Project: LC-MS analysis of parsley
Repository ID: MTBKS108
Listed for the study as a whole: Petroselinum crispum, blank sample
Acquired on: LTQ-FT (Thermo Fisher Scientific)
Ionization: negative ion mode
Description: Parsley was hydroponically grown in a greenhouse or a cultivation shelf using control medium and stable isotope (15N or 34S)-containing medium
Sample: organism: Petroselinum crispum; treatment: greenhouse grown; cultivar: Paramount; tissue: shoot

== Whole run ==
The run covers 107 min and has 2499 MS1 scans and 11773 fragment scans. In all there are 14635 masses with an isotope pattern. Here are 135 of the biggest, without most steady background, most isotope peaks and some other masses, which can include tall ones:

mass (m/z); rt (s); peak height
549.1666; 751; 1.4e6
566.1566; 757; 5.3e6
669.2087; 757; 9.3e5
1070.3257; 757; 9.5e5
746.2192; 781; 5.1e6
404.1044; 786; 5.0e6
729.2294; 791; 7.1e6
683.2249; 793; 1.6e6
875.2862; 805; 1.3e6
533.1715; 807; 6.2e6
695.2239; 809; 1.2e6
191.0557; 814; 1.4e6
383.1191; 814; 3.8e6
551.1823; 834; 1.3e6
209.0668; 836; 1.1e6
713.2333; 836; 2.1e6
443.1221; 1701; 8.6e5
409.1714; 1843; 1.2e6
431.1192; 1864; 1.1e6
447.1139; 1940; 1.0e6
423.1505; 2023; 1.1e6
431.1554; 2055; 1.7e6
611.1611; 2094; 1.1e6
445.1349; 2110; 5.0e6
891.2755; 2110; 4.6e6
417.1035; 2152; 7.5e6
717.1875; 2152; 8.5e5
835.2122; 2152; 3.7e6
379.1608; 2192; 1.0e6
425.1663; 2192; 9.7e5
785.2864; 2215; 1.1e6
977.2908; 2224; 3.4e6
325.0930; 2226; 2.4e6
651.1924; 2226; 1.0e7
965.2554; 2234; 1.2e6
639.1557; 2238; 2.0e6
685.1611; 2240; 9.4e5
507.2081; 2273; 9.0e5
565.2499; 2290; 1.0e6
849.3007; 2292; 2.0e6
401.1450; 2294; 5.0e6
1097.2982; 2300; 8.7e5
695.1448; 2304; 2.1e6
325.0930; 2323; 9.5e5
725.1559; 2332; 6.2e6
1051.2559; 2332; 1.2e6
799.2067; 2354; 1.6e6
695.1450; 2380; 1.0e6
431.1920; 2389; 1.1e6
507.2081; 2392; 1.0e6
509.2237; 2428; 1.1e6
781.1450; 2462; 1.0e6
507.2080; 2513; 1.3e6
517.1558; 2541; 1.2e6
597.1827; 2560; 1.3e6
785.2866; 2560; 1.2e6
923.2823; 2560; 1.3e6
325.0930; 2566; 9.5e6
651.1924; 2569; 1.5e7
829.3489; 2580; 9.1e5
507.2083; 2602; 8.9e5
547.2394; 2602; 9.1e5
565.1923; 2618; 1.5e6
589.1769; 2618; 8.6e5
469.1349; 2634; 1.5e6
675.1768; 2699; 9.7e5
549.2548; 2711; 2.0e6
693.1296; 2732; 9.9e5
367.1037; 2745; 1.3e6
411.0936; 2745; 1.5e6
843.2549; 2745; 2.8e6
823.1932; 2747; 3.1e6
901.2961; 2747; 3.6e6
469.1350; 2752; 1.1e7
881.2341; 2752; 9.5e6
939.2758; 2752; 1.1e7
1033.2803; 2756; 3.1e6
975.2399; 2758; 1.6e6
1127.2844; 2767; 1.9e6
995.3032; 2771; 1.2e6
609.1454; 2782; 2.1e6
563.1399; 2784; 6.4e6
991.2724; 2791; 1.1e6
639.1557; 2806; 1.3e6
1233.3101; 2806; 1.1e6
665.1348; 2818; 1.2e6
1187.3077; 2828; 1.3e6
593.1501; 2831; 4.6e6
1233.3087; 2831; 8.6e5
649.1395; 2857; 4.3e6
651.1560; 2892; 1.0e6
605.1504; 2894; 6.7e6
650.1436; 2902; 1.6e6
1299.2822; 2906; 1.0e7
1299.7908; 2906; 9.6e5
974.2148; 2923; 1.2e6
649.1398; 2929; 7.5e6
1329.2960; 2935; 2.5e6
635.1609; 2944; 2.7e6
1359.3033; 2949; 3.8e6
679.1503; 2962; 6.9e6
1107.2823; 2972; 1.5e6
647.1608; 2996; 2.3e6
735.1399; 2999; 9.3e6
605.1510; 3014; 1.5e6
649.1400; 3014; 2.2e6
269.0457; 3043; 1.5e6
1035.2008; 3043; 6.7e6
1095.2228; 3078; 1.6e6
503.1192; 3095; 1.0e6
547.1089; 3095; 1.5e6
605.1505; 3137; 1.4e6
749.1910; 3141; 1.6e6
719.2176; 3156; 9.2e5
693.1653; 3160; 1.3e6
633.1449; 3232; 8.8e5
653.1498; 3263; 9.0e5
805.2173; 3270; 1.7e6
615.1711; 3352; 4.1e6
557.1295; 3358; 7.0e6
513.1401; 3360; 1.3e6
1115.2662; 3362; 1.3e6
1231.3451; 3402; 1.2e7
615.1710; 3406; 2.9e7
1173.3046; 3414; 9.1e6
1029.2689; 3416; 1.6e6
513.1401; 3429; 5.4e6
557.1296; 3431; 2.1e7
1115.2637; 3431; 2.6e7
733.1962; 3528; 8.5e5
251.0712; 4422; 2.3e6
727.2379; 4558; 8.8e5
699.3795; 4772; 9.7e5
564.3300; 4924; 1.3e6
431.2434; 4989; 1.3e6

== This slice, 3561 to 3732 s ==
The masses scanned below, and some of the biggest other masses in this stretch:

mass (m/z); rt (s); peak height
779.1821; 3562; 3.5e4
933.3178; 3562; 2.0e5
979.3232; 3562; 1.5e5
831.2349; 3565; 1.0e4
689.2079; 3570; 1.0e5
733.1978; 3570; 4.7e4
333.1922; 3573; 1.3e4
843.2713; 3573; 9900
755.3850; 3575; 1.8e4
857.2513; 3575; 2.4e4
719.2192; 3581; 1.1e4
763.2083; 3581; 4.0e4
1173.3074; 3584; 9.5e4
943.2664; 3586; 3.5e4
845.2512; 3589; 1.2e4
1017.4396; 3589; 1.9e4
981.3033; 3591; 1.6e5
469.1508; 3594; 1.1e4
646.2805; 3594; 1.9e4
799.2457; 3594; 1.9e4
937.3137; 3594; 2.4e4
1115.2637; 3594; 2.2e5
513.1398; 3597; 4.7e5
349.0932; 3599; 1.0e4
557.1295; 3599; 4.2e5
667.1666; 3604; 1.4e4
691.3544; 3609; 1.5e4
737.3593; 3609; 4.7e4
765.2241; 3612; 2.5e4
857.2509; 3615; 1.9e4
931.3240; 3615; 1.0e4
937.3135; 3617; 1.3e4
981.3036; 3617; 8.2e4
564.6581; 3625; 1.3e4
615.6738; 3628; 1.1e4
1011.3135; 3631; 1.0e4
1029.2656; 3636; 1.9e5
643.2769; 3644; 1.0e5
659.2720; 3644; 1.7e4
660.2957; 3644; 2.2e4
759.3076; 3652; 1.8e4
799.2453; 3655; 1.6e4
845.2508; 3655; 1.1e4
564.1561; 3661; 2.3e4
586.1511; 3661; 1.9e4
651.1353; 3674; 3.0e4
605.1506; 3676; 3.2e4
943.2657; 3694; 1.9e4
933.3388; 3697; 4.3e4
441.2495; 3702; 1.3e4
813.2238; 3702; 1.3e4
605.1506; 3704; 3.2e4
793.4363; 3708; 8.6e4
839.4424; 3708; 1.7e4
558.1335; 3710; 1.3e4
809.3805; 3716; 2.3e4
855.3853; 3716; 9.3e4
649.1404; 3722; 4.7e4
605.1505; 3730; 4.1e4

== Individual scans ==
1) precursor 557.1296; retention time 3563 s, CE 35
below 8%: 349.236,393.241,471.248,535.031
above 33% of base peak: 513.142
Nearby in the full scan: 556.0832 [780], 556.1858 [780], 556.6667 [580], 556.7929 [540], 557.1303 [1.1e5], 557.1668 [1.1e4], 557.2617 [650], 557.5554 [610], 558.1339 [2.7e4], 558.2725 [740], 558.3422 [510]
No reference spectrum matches. Ranked ion formulas (unconfirmed): C27H25O13-, score 0.72. The first would be C27H26O13 as [M-H]-. Neutral losses: CO2 to 513.142.

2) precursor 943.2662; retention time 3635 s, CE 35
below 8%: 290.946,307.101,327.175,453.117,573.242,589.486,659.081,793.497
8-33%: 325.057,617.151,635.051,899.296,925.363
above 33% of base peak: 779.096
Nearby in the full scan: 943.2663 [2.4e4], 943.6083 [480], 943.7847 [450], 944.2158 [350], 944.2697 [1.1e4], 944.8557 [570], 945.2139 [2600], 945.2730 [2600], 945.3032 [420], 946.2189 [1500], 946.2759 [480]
Tentative composition C48H47O20-. This scan alone may not settle the call. Much of the strong signal is not assigned to this ion.

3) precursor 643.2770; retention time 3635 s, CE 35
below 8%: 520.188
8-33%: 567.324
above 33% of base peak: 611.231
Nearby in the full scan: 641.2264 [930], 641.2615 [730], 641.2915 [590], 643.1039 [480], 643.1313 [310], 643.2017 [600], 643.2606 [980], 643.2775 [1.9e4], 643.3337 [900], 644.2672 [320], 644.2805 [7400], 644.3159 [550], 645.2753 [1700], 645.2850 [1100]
Tentative composition C35H39N4O8-. This scan alone may not settle the call.

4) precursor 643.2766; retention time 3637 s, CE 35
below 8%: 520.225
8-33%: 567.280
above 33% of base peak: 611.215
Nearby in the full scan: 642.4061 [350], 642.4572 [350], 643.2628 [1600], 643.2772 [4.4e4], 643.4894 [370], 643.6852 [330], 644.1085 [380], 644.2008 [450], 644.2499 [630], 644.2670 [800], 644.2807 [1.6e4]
Tentative composition C35H39N4O8-. This scan alone may not settle the call. Much of the strong signal is not assigned to this ion.

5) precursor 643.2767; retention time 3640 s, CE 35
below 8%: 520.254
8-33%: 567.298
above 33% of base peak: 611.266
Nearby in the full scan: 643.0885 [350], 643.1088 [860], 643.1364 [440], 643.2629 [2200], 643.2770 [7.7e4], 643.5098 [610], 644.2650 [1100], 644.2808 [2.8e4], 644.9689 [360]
Tentative composition C35H39N4O8-. This scan alone may not settle the call.

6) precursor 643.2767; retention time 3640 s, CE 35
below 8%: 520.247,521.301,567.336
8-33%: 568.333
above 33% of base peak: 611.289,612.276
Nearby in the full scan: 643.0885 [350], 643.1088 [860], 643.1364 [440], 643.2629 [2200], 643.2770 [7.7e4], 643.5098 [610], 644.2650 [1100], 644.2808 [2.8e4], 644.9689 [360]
Tentative composition C35H39N4O8-. This scan alone may not settle the call.

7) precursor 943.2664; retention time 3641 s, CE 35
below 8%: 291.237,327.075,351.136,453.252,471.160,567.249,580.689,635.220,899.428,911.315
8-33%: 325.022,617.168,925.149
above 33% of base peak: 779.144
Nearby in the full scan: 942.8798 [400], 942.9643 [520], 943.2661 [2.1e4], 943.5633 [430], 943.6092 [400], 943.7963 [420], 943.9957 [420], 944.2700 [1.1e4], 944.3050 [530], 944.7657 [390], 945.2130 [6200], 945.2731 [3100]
Tentative composition C48H47O20-.
Annotated peaks:
m/z 471.160 C32H23O4-
m/z 617.168 C33H29O12-
m/z 779.144 C37H31O19-

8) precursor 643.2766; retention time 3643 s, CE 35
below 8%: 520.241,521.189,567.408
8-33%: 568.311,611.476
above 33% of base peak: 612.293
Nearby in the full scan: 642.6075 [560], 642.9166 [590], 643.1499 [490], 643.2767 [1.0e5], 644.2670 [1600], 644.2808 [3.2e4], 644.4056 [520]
Tentative composition C35H39N4O8-. This scan alone may not settle the call. Much of the strong signal is not assigned to this ion.

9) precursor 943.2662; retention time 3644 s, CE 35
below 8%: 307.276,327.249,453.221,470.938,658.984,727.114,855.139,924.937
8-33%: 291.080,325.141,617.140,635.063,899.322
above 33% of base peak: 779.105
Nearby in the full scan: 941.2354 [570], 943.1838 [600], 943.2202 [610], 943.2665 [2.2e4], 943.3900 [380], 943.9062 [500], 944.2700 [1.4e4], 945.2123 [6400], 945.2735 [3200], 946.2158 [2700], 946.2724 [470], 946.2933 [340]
Tentative composition C48H47O20-. This scan alone may not settle the call.

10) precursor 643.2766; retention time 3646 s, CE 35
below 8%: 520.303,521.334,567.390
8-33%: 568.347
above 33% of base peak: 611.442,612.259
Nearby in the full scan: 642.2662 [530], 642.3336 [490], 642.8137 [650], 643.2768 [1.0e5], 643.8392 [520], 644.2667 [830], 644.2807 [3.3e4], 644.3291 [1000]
Tentative composition C35H39N4O8-. This scan alone may not settle the call.
Ranked candidates for C35H40N4O8 [M-H]-:
C=CC1=C(C)C(Cc2[nH]c(C3c4[nH]c(Cc5[nH]c(C=O)c(C)c5CCO)c(C)c4C(=O)C3C(=O)OC)c(CCC(=O)O)c2C)NC1=O 0.19
C=CC1=C(C)C(CC2=NC(=C3c4[nH]c(Cc5[nH]c(C=O)c(C)c5CCO)c(C)c4C(=O)C3C(=O)OC)C(CCC(=O)O)C2C)NC1=O 0.05
something else 0.76
Annotated peaks:
m/z 612.259 C34H36N4O7-•

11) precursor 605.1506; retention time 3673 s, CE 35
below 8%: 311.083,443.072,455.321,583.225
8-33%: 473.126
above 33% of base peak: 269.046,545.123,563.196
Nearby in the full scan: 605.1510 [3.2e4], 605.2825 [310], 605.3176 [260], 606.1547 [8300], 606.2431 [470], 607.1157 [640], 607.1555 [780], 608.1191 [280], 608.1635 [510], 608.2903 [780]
Tentative composition C28H29O15-.
Ranked candidates for C28H30O15 [M-H]-:
CC(=O)OCC1OC(Oc2cc3c(c(O)c2C)C(=O)c2ccc(O)cc2C3=O)C(OC2OCC(O)C(O)C2O)C(O)C1O 0.04
CC(=O)OC1C(Oc2cc(O)c3c(=O)cc(-c4ccc(O)cc4)oc3c2)OC(COC2OCC(O)(CO)C2O)C(O)C1O 0.04
6''-Acetylapiin, CC(=O)OCC1OC(Oc2cc(O)c3c(=O)cc(-c4ccc(O)cc4)oc3c2)C(OC2OCC(O)(CO)C2O)C(O)C1O 0.04
something else 0.88
Annotated peaks:
m/z 269.046 C15H9O5-
m/z 473.126 C27H21O8-

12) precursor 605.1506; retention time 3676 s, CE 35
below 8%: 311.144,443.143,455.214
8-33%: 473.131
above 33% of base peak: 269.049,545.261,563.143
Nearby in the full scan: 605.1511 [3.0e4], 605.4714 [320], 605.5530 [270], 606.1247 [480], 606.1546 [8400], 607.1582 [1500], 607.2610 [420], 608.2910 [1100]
Likely formula C28H30O15 ([M-H]-, ion C28H29O15-).

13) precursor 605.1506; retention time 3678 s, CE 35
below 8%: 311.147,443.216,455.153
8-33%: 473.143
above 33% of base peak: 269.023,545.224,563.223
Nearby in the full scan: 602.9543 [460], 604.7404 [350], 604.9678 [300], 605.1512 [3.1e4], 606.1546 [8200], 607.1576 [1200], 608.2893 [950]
The ion is C28H29O15-. This scan alone may not settle the call.

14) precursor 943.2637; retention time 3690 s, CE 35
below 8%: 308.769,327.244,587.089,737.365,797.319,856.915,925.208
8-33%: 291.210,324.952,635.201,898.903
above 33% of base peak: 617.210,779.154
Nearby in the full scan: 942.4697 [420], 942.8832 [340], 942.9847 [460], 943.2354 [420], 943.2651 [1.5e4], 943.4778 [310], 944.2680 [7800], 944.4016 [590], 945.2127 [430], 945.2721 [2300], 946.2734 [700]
Tentative composition C48H47O20-. This scan alone may not settle the call.

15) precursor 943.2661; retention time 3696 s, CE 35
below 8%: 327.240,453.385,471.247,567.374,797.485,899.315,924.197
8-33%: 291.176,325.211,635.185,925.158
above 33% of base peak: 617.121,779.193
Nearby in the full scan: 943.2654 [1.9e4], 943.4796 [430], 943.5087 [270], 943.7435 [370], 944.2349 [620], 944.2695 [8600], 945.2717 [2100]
Tentative composition C48H47O20-. This scan alone may not settle the call.

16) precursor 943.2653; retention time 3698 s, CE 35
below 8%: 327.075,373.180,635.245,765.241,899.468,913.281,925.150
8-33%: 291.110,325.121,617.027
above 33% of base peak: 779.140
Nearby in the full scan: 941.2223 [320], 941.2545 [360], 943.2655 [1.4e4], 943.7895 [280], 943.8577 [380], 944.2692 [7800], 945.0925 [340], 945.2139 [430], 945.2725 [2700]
Tentative composition C48H47O20-. This scan alone may not settle the call.

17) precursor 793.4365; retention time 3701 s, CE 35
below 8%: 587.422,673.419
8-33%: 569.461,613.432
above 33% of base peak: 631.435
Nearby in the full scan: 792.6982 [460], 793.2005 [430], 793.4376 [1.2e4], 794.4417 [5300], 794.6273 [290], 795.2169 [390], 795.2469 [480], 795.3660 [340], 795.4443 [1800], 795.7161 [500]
Tentative composition C42H65O14-. This scan alone may not settle the call.
Annotated peaks:
m/z 613.432 C34H61O9-
m/z 673.419 C35H61O12-

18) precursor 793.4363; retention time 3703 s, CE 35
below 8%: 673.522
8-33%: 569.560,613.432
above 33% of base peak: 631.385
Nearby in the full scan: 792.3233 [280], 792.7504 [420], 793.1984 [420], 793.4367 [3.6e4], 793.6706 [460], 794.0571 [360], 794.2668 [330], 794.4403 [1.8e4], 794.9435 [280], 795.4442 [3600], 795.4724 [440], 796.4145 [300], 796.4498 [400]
Tentative composition C42H65O14-.
Annotated peaks:
m/z 613.432 C34H61O9-
m/z 631.385 C36H55O9-

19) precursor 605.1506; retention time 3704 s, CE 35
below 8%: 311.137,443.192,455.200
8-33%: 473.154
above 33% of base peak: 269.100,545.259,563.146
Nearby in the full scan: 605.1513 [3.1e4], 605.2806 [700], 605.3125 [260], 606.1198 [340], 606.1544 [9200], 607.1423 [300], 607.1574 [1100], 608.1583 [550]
Tentative composition C28H29O15-. This scan alone may not settle the call.

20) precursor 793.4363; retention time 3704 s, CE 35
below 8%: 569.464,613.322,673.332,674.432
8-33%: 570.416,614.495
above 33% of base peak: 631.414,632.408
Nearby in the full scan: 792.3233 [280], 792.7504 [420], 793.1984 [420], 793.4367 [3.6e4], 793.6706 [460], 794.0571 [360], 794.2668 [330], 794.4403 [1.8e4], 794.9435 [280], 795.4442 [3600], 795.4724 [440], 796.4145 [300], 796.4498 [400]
Tentatively Wedelin, CC1(C)CCC2(C(=O)OC3OC(CO)C(O)C(O)C3O)CCC3(C)C(=CCC4C5(C)CCC(OC6OC(C(=O)O)C(O)C(O)C6O)C(C)(C)C5CCC43C)C2C1 or a related isomer (C42H66O14, [M-H]-). This scan alone may not settle the call.
Ranked candidates for C42H66O14 [M-H]-:
Wedelin, CC1(C)CCC2(C(=O)OC3OC(CO)C(O)C(O)C3O)CCC3(C)C(=CCC4C5(C)CCC(OC6OC(C(=O)O)C(O)C(O)C6O)C(C)(C)C5CCC43C)C2C1 0.14
something else 0.86
Annotated peaks:
m/z 632.408 C40H56O6-•

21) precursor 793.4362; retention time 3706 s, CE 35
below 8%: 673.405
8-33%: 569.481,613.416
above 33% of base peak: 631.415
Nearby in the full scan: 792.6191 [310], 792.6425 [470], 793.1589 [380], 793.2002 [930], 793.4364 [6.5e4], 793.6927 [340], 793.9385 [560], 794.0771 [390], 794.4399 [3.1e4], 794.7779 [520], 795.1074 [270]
The ion is C42H65O14-. This scan alone may not settle the call. Much of the strong signal is not assigned to this ion.

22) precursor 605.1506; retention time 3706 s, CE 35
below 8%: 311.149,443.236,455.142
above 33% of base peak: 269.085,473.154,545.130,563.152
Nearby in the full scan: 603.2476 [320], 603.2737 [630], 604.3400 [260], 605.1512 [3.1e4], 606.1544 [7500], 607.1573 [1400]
Tentative composition C28H29O15-. This scan alone may not settle the call. Much of the strong signal is not assigned to this ion.

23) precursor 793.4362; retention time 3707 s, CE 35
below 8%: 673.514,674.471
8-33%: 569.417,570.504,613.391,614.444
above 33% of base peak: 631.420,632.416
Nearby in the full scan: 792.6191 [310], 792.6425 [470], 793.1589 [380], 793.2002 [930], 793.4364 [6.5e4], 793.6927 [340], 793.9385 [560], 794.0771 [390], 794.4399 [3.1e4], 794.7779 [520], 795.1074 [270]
Tentatively Wedelin, CC1(C)CCC2(C(=O)OC3OC(CO)C(O)C(O)C3O)CCC3(C)C(=CCC4C5(C)CCC(OC6OC(C(=O)O)C(O)C(O)C6O)C(C)(C)C5CCC43C)C2C1 or a related isomer (C42H66O14, [M-H]-). Class: Prenol lipids. This scan alone may not settle the call.
Ranked candidates for C42H66O14 [M-H]-:
Wedelin, CC1(C)CCC2(C(=O)OC3OC(CO)C(O)C(O)C3O)CCC3(C)C(=CCC4C5(C)CCC(OC6OC(C(=O)O)C(O)C(O)C6O)C(C)(C)C5CCC43C)C2C1 0.14
something else 0.86
Annotated peaks:
m/z 613.391 C40H53O5-
m/z 631.420 C37H59O8-
m/z 632.416 C33H60O11-•

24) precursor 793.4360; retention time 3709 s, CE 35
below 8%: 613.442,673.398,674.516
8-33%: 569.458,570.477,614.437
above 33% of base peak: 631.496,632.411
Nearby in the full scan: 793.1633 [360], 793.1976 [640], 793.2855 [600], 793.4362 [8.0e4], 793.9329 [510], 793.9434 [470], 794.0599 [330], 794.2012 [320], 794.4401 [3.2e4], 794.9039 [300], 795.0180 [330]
Tentatively Wedelin, CC1(C)CCC2(C(=O)OC3OC(CO)C(O)C(O)C3O)CCC3(C)C(=CCC4C5(C)CCC(OC6OC(C(=O)O)C(O)C(O)C6O)C(C)(C)C5CCC43C)C2C1 or a related isomer (C42H66O14, [M-H]-). Class: Prenol lipids. This scan alone may not settle the call.
Ranked candidates for C42H66O14 [M-H]-:
Wedelin, CC1(C)CCC2(C(=O)OC3OC(CO)C(O)C(O)C3O)CCC3(C)C(=CCC4C5(C)CCC(OC6OC(C(=O)O)C(O)C(O)C6O)C(C)(C)C5CCC43C)C2C1 0.14
something else 0.86
Annotated peaks:
m/z 569.458 C37H61O4-
m/z 632.411 C40H56O6-•
m/z 673.398 C38H57O10-

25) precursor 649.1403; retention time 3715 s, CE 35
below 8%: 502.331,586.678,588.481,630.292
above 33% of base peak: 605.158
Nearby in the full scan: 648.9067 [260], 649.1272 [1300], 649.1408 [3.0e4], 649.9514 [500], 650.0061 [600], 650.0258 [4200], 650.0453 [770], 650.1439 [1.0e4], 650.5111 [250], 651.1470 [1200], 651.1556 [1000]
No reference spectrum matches. Ranked ion formulas (unconfirmed): C40H26O7P-, score 0.11; C21H35N2O17P2-, score 0.11.

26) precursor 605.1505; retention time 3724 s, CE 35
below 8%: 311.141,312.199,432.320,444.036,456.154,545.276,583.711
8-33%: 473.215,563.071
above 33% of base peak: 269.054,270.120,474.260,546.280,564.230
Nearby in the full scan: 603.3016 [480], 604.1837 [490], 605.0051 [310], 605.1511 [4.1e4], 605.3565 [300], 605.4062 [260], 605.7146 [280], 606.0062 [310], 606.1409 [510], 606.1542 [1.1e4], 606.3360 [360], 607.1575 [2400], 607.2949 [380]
Tentative composition C28H29O15-. This scan alone may not settle the call. Much of the strong signal is not assigned to this ion.

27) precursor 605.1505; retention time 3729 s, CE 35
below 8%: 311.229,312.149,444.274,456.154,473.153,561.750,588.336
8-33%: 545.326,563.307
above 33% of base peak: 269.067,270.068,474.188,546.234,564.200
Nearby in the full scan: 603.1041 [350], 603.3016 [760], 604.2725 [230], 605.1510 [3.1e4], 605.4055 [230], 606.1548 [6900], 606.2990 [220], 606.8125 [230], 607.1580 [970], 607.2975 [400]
Tentative composition C28H29O15-. Much of the strong signal is not assigned to this ion.

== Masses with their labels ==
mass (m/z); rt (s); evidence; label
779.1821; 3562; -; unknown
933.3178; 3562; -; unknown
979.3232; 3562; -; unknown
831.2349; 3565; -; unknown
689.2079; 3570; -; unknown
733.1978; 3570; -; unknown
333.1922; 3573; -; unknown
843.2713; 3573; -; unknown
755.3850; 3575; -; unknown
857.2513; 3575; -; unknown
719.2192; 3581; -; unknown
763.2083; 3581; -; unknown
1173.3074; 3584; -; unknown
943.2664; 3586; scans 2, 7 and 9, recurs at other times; tentatively C48H47O20- (the spectrum may be mixed) (perhaps background, or a peak's tail)
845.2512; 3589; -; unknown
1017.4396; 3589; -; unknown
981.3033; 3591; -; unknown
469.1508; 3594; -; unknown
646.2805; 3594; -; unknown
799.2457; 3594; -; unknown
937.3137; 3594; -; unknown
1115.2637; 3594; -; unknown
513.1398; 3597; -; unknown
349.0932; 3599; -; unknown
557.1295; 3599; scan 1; unknown
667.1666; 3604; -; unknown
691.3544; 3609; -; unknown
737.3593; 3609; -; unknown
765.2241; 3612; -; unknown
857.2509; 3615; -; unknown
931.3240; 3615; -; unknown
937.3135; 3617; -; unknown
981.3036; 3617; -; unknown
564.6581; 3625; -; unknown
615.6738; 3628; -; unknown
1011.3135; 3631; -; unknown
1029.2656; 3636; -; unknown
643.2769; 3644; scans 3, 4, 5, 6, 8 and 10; tentatively C35H39N4O8-
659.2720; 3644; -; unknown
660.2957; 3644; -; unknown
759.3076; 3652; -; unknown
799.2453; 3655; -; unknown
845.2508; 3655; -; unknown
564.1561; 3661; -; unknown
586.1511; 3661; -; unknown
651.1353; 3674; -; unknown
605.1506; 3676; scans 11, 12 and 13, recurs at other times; probably C28H30O15 [M-H]- (perhaps background, or a peak's tail)
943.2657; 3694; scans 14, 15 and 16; tentatively C48H47O20-
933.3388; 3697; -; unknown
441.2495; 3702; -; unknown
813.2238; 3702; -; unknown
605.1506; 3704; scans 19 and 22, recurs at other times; tentatively C28H29O15- (perhaps background, or a peak's tail)
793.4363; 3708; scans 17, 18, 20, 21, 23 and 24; tentatively Wedelin or an isomer, C42H66O14 [M-H]-
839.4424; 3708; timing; probably [M+HCOO]- of the molecule that gives 793.4363 (tentatively Wedelin or an isomer)
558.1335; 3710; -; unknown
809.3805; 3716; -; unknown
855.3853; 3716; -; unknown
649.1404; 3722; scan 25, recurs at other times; unknown (perhaps background, or a peak's tail)
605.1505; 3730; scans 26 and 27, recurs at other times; tentatively C28H29O15- (the spectrum may be mixed) (perhaps background, or a peak's tail)

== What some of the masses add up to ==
- At 3708 s, 2 masses probably come from one molecule, tentatively Wedelin or an isomer (C42H66O14): 793.4363 [M-H]- and 839.4424 [M+HCOO]-.